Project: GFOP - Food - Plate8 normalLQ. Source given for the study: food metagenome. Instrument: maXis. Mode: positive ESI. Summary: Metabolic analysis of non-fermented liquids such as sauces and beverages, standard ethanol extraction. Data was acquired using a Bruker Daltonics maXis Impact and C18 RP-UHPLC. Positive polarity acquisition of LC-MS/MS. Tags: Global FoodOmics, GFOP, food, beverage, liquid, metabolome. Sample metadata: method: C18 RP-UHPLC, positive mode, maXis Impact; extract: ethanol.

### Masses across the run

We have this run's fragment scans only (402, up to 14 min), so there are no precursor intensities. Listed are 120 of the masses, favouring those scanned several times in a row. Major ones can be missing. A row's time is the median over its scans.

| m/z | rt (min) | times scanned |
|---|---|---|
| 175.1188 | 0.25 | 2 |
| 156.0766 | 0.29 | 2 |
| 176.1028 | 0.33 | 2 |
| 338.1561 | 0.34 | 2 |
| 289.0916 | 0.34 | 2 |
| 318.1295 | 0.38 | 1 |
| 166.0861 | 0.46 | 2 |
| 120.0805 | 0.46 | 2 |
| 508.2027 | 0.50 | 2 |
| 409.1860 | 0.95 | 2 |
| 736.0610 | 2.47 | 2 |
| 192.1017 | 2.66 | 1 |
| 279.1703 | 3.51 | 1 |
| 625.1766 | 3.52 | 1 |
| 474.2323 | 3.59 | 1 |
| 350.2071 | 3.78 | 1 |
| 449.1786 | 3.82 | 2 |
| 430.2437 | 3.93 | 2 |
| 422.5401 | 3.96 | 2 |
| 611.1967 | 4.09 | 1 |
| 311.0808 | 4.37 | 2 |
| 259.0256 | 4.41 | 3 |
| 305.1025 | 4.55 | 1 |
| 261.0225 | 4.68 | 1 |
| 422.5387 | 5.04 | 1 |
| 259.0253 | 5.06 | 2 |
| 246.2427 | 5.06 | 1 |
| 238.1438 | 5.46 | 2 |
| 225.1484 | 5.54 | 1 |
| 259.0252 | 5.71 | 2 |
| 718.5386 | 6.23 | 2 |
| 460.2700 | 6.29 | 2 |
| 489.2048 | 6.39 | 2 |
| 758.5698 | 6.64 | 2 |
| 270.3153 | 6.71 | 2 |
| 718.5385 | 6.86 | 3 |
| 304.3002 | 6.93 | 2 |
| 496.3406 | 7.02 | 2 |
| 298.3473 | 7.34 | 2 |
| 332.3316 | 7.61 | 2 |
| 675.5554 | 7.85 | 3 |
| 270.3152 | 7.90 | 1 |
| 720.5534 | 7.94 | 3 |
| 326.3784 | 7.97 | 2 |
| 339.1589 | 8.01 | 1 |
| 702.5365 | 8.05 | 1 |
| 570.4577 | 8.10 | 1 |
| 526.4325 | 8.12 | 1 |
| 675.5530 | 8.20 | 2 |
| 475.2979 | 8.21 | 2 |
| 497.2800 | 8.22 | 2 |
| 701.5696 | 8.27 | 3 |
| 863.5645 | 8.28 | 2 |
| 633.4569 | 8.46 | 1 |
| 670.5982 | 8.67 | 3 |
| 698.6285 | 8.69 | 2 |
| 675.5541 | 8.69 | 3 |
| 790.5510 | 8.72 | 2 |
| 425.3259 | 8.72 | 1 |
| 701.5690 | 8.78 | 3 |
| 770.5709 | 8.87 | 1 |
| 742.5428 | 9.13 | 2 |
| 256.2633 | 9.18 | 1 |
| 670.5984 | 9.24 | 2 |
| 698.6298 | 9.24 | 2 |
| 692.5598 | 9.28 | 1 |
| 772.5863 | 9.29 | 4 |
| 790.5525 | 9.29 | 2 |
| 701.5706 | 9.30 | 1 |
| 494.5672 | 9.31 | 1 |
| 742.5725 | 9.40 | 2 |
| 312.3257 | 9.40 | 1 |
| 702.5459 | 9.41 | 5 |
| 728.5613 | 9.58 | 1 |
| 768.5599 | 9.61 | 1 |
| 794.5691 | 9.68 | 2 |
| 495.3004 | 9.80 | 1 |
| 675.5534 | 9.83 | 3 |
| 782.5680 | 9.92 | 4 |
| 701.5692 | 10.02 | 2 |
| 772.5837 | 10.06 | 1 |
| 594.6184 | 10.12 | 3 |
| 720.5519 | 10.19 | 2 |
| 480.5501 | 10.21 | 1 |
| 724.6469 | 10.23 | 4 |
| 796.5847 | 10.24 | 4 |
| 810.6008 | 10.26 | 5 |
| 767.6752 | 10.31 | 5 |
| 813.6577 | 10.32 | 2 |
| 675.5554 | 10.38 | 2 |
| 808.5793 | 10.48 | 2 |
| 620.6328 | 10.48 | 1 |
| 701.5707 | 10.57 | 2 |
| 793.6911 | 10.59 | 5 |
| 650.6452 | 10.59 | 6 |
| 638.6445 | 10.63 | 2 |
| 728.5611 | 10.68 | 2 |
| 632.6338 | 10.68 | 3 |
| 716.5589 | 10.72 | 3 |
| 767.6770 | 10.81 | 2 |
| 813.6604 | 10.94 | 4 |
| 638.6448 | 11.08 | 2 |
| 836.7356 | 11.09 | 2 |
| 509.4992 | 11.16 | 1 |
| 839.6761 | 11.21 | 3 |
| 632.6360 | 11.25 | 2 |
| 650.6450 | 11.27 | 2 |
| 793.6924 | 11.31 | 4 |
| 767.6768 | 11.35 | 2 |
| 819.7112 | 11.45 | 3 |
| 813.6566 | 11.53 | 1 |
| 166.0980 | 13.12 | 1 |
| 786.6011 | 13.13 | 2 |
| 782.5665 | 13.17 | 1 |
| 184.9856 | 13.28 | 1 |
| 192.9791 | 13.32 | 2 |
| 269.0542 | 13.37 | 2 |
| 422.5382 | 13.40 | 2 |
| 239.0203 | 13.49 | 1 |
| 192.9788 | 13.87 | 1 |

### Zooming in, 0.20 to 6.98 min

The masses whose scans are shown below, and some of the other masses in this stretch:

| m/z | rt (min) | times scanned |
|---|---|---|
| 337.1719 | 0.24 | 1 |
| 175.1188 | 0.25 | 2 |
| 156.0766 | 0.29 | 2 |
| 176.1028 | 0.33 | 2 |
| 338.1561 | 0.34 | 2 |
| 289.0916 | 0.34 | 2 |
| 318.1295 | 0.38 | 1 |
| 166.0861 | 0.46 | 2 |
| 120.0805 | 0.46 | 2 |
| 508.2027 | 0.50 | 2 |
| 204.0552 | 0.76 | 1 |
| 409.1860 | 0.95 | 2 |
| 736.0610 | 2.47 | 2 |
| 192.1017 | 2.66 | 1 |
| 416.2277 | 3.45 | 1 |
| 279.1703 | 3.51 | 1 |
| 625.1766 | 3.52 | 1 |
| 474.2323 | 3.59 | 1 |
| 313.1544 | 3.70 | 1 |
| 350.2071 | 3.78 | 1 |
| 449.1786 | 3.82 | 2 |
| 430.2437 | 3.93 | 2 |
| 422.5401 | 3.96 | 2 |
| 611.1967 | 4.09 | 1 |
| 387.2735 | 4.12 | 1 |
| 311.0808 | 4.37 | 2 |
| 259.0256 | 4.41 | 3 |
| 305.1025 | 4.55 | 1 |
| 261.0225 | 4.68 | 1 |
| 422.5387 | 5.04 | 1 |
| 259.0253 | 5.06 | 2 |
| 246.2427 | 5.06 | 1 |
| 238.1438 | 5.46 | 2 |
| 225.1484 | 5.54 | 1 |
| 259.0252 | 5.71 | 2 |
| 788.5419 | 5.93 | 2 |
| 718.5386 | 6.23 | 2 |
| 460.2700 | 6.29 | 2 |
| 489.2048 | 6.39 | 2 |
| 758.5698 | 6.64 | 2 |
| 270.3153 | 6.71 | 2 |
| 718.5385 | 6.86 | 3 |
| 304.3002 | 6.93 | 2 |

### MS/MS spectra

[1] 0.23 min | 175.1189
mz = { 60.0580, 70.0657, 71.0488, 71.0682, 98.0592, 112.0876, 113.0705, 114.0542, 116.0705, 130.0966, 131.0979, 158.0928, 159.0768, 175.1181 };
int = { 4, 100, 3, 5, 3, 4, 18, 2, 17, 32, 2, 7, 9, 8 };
Composition C6H15N4O2+; not identified further. Confidence 1.00. Likely class: Carboxylic acids and derivatives.
Assigned peaks: 70.0657 C4H8N+; 113.0705 C5H9N2O+ (CH6N2O lost); 116.0705 C5H10NO2+ (CH5N3 lost); 130.0966 C5H12N3O+ (CH3NO lost); 158.0928 C6H12N3O2+ (NH3 lost); 175.1181 C6H15N4O2+ (precursor)

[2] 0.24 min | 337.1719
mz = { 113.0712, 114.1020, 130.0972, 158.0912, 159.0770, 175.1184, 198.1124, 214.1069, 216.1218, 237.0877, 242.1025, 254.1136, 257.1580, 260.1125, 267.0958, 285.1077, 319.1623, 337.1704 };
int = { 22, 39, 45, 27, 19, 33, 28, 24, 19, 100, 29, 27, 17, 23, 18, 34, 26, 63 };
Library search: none. Formula: undetermined. Losses from the precursor: C6H10O5 to 175.1184. Low-mass fragments fit 130.0972 C5H12N3O+, 114.1020 C5H12N3+, 113.0712 C5H9N2O+.

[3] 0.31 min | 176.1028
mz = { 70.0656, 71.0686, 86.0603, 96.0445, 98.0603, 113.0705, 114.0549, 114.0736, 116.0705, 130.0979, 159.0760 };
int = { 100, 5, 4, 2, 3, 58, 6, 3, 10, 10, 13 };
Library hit: Citrulline; C6H13N3O3; [M+H]+; NC(=O)NCCCC(N)C(=O)O. Stereochemistry is not determined.
Assigned peaks: 70.0656 C4H8N+; 86.0603 C4H8NO+ (C2H6N2O2 lost); 96.0445 C5H6NO+; 113.0705 C5H9N2O+ (CH5NO2 lost); 114.0549 C5H8NO2+ (CH6N2O lost); 116.0705 C5H10NO2+ (*CCCC(N)C(=O)O); 159.0760 C6H11N2O3+ (NH3 lost)

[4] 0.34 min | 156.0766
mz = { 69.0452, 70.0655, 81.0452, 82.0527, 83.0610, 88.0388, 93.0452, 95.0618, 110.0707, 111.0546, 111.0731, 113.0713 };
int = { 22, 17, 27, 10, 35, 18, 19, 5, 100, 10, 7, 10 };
Formula C6H9N3O2, ion [M+H]+. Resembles histidine (c1ncc(CC(N)C(=O)O)[nH]1) but not peak for peak; possibly an isomer. Compound class: Organic acids and derivatives / Carboxylic acids and derivatives.
Assigned peaks: 81.0452 C4H5N2+ (C2H5NO2 lost); 83.0610 C4H7N2+ (C2H3NO2 lost); 93.0452 C5H5N2+ (CH5NO2 lost); 110.0707 C5H8N3+ (CH2O2 lost); 111.0546 C5H7N2O+ (CH3NO lost)

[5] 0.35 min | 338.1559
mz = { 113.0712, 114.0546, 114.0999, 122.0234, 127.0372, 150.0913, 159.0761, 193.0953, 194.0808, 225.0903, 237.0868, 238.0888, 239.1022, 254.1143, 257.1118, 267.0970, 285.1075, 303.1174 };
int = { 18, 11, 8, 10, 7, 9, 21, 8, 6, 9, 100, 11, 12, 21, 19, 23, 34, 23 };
C12H24N3O8+; most likely C12H23N3O8 as [M+H]+. No structure assigned. Confidence 0.92.
Candidates for C12H23N3O8 [M+H]+, with the chance of each: NC(=O)NCCCC(NCC(=O)C(O)C(O)C(O)CO)C(=O)O (in silico): 12%; NC(=O)NCCCC(NCC1(O)OC(CO)C(O)C1O)C(=O)O (in silico): 3%; none of these: 85%
Assigned peaks: 113.0712 C5H9N2O+; 114.0546 C5H8NO2+; 122.0234 C6H4NO2+; 150.0913 C9H12NO+; 159.0761 C6H11N2O3+; 194.0808 C10H12NO3+; 237.0868 C11H13N2O4+; 239.1022 C11H15N2O4+; 254.1143 C11H16N3O4+; 257.1118 C11H17N2O5+; 267.0970 C12H15N2O5+; 285.1075 C12H17N2O6+ (2 H2O + NH3 lost); 303.1174 C12H19N2O7+ (H2O + NH3 lost)

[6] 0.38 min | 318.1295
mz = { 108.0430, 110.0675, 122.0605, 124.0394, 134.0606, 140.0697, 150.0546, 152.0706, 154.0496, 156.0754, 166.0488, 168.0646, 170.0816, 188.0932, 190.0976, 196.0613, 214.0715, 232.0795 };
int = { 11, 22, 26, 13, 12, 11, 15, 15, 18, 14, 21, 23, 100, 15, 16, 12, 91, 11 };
C12H20N3O7+; most likely C12H19N3O7 as [M+H]+. No structure assigned. Confidence 0.92.
Assigned peaks: 122.0605 C7H8NO+; 124.0394 C6H6NO2+; 134.0606 C8H8NO+; 140.0697 C7H10NO2+; 150.0546 C8H8NO2+; 152.0706 C8H10NO2+; 154.0496 C7H8NO3+; 166.0488 C8H8NO3+; 168.0646 C8H10NO3+; 170.0816 C8H12NO3+; 188.0932 C11H12N2O+•; 190.0976 C10H12N3O+; 214.0715 C9H12NO5+

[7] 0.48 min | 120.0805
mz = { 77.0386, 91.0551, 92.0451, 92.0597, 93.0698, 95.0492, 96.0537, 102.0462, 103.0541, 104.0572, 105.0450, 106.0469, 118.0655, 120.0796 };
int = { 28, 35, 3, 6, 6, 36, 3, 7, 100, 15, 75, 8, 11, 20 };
Composition C8H10N+; not identified further. Possibly formed in the source. Confidence 0.93.
Assigned peaks: 77.0386 C6H5+ (C2H5N lost); 91.0551 C7H7+ (CH3N lost); 93.0698 C7H9+ (HCN lost); 103.0541 C8H7+ (NH3 lost); 120.0796 C8H10N+ (precursor)

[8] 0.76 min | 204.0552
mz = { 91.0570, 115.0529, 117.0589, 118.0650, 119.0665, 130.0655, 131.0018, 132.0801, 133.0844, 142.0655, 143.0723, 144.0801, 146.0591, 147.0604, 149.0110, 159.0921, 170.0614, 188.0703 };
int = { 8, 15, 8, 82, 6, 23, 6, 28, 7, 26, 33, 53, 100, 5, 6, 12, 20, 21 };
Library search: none. Formula: undetermined. Low-mass fragments fit 144.0801 C10H10N+, 130.0655 C9H8N+.

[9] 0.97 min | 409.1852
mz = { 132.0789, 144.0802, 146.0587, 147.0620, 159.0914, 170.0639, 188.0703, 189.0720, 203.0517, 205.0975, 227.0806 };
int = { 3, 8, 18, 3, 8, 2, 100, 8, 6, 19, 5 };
Composition C22H25N4O4+; not identified further. Confidence 0.99. Likely class: Indoles and derivatives.
Assigned peaks: 144.0802 C10H10N+; 146.0587 C7H6N4+•; 159.0914 C10H11N2+; 188.0703 C11H10NO2+; 205.0975 C11H13N2O2+; 227.0806 C13H11N2O2+

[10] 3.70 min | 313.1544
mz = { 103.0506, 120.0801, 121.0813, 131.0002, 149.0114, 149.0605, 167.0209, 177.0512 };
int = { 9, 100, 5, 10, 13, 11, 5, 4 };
Tentative composition C18H21N2O3+. This ion alone may not settle the call. Confidence 0.50.
Assigned peaks: 103.0506 C3H7N2O2+; 120.0801 C8H10N+

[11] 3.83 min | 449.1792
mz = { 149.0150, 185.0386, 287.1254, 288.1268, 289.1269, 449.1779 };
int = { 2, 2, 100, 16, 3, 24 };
C21H30NaO9+; most likely C21H30O9 as [M+Na]+. No structure assigned. Confidence 0.93.
Assigned peaks: 287.1254 C15H20NaO4+; 449.1779 C21H30NaO9+ (precursor)

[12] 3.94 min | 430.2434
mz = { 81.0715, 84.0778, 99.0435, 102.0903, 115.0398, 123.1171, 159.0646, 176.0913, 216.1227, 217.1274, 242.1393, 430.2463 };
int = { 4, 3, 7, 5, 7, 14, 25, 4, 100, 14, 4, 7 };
Likely COC(=O)CCC(=O)OCCN1C(C)(C)CC(OC(=O)CCC(=O)OC)CC1(C)C (C21H35NO8, [M+H]+). Confidence 0.78.
Candidates for C21H35NO8 [M+H]+, with the chance of each: COC(=O)CCC(=O)OCCN1C(C)(C)CC(OC(=O)CCC(=O)OC)CC1(C)C: 78%; none of these: 22%
Assigned peaks: 99.0435 C5H7O2+; 102.0903 C5H12NO+; 123.1171 C9H15+; 159.0646 C7H11O4+ (*CCOC(=O)CCC(=O)OC); 176.0913 C7H14NO4+; 216.1227 C10H18NO4+; 242.1393 C12H20NO4+; 430.2463 C21H36NO8+ (precursor)

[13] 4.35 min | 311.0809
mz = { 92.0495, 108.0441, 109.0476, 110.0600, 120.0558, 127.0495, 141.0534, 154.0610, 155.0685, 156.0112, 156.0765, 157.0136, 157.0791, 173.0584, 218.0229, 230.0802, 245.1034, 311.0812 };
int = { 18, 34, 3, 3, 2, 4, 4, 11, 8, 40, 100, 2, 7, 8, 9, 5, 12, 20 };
Likely Sulfadimethoxine, COc1cc(NS(=O)(=O)c2ccc(N)cc2)nc(OC)n1 (C12H14N4O4S, [M+H]+). Confidence 0.79. Likely class: Benzene and substituted derivatives.
Candidates for C12H14N4O4S [M+H]+, with the chance of each: Sulfadimethoxine, COc1cc(NS(=O)(=O)c2ccc(N)cc2)nc(OC)n1: 79%; sulphamoprine, COc1cc(OC)nc(NS(=O)(=O)c2ccc(N)cc2)n1: 9%; Sulfadoxine, COc1ncnc(NS(=O)(=O)c2ccc(N)cc2)c1OC: 5%; none of these: 7%
Assigned peaks: 92.0495 C6H6N+ (*c1ccc(N)cc1); 108.0441 C6H6NO+; 154.0610 C6H8N3O2+ (*Nc1cc(OC)nc(OC)n1); 156.0112 C6H6NO2S+ (*S(=O)(=O)c1ccc(N)cc1); 156.0765 C6H10N3O2+ (*Nc1cc(OC)nc(OC)n1); 218.0229 C6H8N3O4S+ (*S(=O)(=O)Nc1cc(OC)nc(OC)n1); 245.1034 C12H13N4O2+ (H2O2S lost); 311.0812 C12H15N4O4S+ (precursor)

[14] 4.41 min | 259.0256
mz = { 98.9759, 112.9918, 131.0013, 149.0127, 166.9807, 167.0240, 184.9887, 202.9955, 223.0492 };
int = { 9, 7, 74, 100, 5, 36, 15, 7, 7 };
Reads as metal adduct ion. Confidence 0.82.

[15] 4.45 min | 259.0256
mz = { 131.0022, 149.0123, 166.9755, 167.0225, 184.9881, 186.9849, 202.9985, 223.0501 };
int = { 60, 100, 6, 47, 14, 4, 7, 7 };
Reads as metal adduct ion. Confidence 0.82.

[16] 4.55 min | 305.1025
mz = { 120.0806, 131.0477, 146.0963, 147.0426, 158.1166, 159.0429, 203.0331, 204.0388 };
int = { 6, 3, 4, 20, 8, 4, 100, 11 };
[M+H]+ of Oxypeucedanin (C16H16O6); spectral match. CC(C)(O)C(O)COc1c2ccoc2cc2oc(=O)ccc12.
Assigned peaks: 159.0429 C10H7O2+; 203.0331 C11H7O4+ (*Oc1c2ccoc2cc2oc(=O)ccc12)

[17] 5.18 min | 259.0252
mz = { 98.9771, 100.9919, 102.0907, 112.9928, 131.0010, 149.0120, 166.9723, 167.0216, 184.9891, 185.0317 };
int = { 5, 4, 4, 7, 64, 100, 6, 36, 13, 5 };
Reads as metal adduct ion. Confidence 0.82.

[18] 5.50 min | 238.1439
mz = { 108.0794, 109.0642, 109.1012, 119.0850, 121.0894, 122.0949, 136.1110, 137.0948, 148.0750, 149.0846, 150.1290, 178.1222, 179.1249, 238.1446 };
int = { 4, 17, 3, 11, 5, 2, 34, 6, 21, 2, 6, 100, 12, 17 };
C13H20NO3+; most likely C13H19NO3 as [M+H]+. No structure assigned. Confidence 0.86.
Assigned peaks: 109.0642 C7H9O+; 119.0850 C9H11+; 136.1110 C9H14N+; 148.0750 C9H10NO+ (C4H10O2 lost); 178.1222 C11H16NO+ (C2H4O2 lost); 238.1446 C13H20NO3+ (precursor)

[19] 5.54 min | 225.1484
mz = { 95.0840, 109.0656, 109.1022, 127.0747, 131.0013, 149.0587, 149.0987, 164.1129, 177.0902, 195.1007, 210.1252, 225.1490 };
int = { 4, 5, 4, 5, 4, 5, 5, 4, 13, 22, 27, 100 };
C13H21O3+; most likely C13H20O3 as [M+H]+. No structure assigned. Confidence 0.96. Likely class: Pyrans.
Assigned peaks: 109.0656 C7H9O+; 127.0747 C7H11O2+ (C6H10O lost); 177.0902 C11H13O2+; 195.1007 C11H15O3+ (C2H6 lost); 210.1252 C12H18O3+•; 225.1490 C13H21O3+ (precursor)

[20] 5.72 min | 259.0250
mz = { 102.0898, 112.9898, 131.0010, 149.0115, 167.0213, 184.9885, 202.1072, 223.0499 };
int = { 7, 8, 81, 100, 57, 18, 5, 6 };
Reads as metal adduct ion. Confidence 0.82.

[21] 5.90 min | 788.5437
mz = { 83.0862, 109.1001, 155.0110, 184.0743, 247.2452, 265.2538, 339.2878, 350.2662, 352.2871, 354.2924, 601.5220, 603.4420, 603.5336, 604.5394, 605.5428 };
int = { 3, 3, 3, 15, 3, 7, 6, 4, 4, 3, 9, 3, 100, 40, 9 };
PS 36:2, C42H78NO10P, [M+H]+; phosphatidylserine by its class-specific fragments.
Assigned peaks: 339.2878 C21H39O3+; 603.5336 C39H71O4+

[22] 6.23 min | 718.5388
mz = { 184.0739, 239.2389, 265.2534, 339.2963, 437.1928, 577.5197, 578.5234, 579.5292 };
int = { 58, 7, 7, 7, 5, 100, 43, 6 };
Composition C39H77NO8P+; not identified further. Confidence 1.00. Likely class: Glycerophospholipids.
Assigned peaks: 184.0739 C5H15NO4P+; 265.2534 C18H33O+; 577.5197 C37H69O4+

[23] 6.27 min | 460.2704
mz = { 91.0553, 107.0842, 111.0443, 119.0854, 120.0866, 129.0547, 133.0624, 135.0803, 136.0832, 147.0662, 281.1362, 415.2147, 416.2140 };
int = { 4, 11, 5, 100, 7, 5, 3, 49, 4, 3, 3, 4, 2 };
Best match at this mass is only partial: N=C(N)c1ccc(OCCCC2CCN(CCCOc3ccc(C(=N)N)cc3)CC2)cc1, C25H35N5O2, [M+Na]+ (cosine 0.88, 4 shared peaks). Formula: undetermined. Low-mass fragments fit 135.0803 C9H11O+, 129.0547 C6H9O3+, 119.0854 C9H11+.

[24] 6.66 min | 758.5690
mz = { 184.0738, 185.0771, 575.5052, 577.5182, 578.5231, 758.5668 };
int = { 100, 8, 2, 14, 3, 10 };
Fragments are those of a phosphatidylcholine. Mass fits PC 34:2, C42H80NO8P, as [M+H]+. Only the total of carbons and double bonds is known.
Assigned peaks: 184.0738 C5H15NO4P+; 577.5182 C37H69O4+; 758.5668 C42H81NO8P+ (precursor)

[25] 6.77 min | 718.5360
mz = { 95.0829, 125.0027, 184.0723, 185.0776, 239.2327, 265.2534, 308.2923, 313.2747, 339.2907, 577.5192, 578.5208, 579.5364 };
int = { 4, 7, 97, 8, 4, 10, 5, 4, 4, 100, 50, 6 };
Composition C39H77NO8P+; not identified further. Confidence 1.00. Likely class: Glycerophospholipids.
Assigned peaks: 184.0723 C5H15NO4P+; 265.2534 C18H33O+; 313.2747 C19H37O3+; 577.5192 C37H69O4+; 579.5364 C37H71O4+

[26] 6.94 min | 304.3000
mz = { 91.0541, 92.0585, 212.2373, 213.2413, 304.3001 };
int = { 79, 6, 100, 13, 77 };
Benzododecinium, CCCCCCCCCCCC[N+](C)(C)Cc1ccccc1 or a close isomer (C21H38N, [M]+). Confidence 0.97.
Assigned peaks: 91.0541 C7H7+; 212.2373 C14H30N+ (C7H8 lost); 304.3001 C21H38N+ (precursor)

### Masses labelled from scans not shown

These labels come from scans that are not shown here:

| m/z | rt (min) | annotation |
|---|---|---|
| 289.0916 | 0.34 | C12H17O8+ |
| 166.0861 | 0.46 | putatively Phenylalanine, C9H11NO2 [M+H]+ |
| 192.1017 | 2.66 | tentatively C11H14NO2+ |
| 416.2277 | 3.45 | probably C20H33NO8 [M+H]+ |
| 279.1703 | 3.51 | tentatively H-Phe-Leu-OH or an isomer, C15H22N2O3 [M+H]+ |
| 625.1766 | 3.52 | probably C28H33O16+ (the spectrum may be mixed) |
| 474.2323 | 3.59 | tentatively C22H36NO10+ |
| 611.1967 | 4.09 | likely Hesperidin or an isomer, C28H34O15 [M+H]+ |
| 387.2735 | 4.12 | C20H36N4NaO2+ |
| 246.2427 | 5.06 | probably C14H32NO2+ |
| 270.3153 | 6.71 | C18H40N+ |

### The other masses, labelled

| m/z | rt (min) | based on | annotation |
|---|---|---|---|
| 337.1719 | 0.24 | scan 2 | not assigned |
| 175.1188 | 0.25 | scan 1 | C6H15N4O2+ |
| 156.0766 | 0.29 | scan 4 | tentatively histidine or an isomer, C6H9N3O2 [M+H]+ |
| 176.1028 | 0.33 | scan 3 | putatively Citrulline, C6H13N3O3 [M+H]+ |
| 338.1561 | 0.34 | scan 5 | probably C12H23N3O8 [M+H]+ |
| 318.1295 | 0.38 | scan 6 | probably C12H19N3O7 [M+H]+ |
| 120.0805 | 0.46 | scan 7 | probably C8H10N+ |
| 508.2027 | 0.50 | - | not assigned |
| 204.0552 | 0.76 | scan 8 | not assigned |
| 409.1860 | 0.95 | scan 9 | C22H25N4O4+ |
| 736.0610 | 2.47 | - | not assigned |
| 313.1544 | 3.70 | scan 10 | tentatively C18H21N2O3+ |
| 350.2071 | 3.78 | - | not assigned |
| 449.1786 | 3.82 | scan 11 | probably C21H30O9 [M+Na]+ |
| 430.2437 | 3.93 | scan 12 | likely COC(=O)CCC(=O)OCCN1C(C)(C)CC(OC(=O)CCC(=O)OC)CC1(C)C, C21H35NO8 [M+H]+, usually a lab contaminant |
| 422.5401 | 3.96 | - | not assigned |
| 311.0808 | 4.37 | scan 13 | likely Sulfadimethoxine, C12H14N4O4S [M+H]+, often an added standard |
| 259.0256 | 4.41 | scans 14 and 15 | probably a metal adduct ion |
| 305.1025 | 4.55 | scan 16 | putatively Oxypeucedanin, C16H16O6 [M+H]+ |
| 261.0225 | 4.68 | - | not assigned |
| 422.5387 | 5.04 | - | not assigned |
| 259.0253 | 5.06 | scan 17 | probably a metal adduct ion |
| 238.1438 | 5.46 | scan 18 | probably C13H19NO3 [M+H]+ |
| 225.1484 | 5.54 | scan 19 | probably C13H20O3 [M+H]+ |
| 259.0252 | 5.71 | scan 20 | probably a metal adduct ion |
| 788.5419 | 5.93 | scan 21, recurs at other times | PS 36:2, C42H78NO10P [M+H]+ (perhaps background, or a peak's tail) |
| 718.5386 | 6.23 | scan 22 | C39H77NO8P+ |
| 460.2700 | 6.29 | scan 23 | not assigned |
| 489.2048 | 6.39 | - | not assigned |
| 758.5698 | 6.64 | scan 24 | PC 34:2, C42H80NO8P [M+H]+ |
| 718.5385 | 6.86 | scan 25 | C39H77NO8P+ |
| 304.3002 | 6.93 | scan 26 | Benzododecinium or an isomer, C21H38N [M]+, usually a lab contaminant |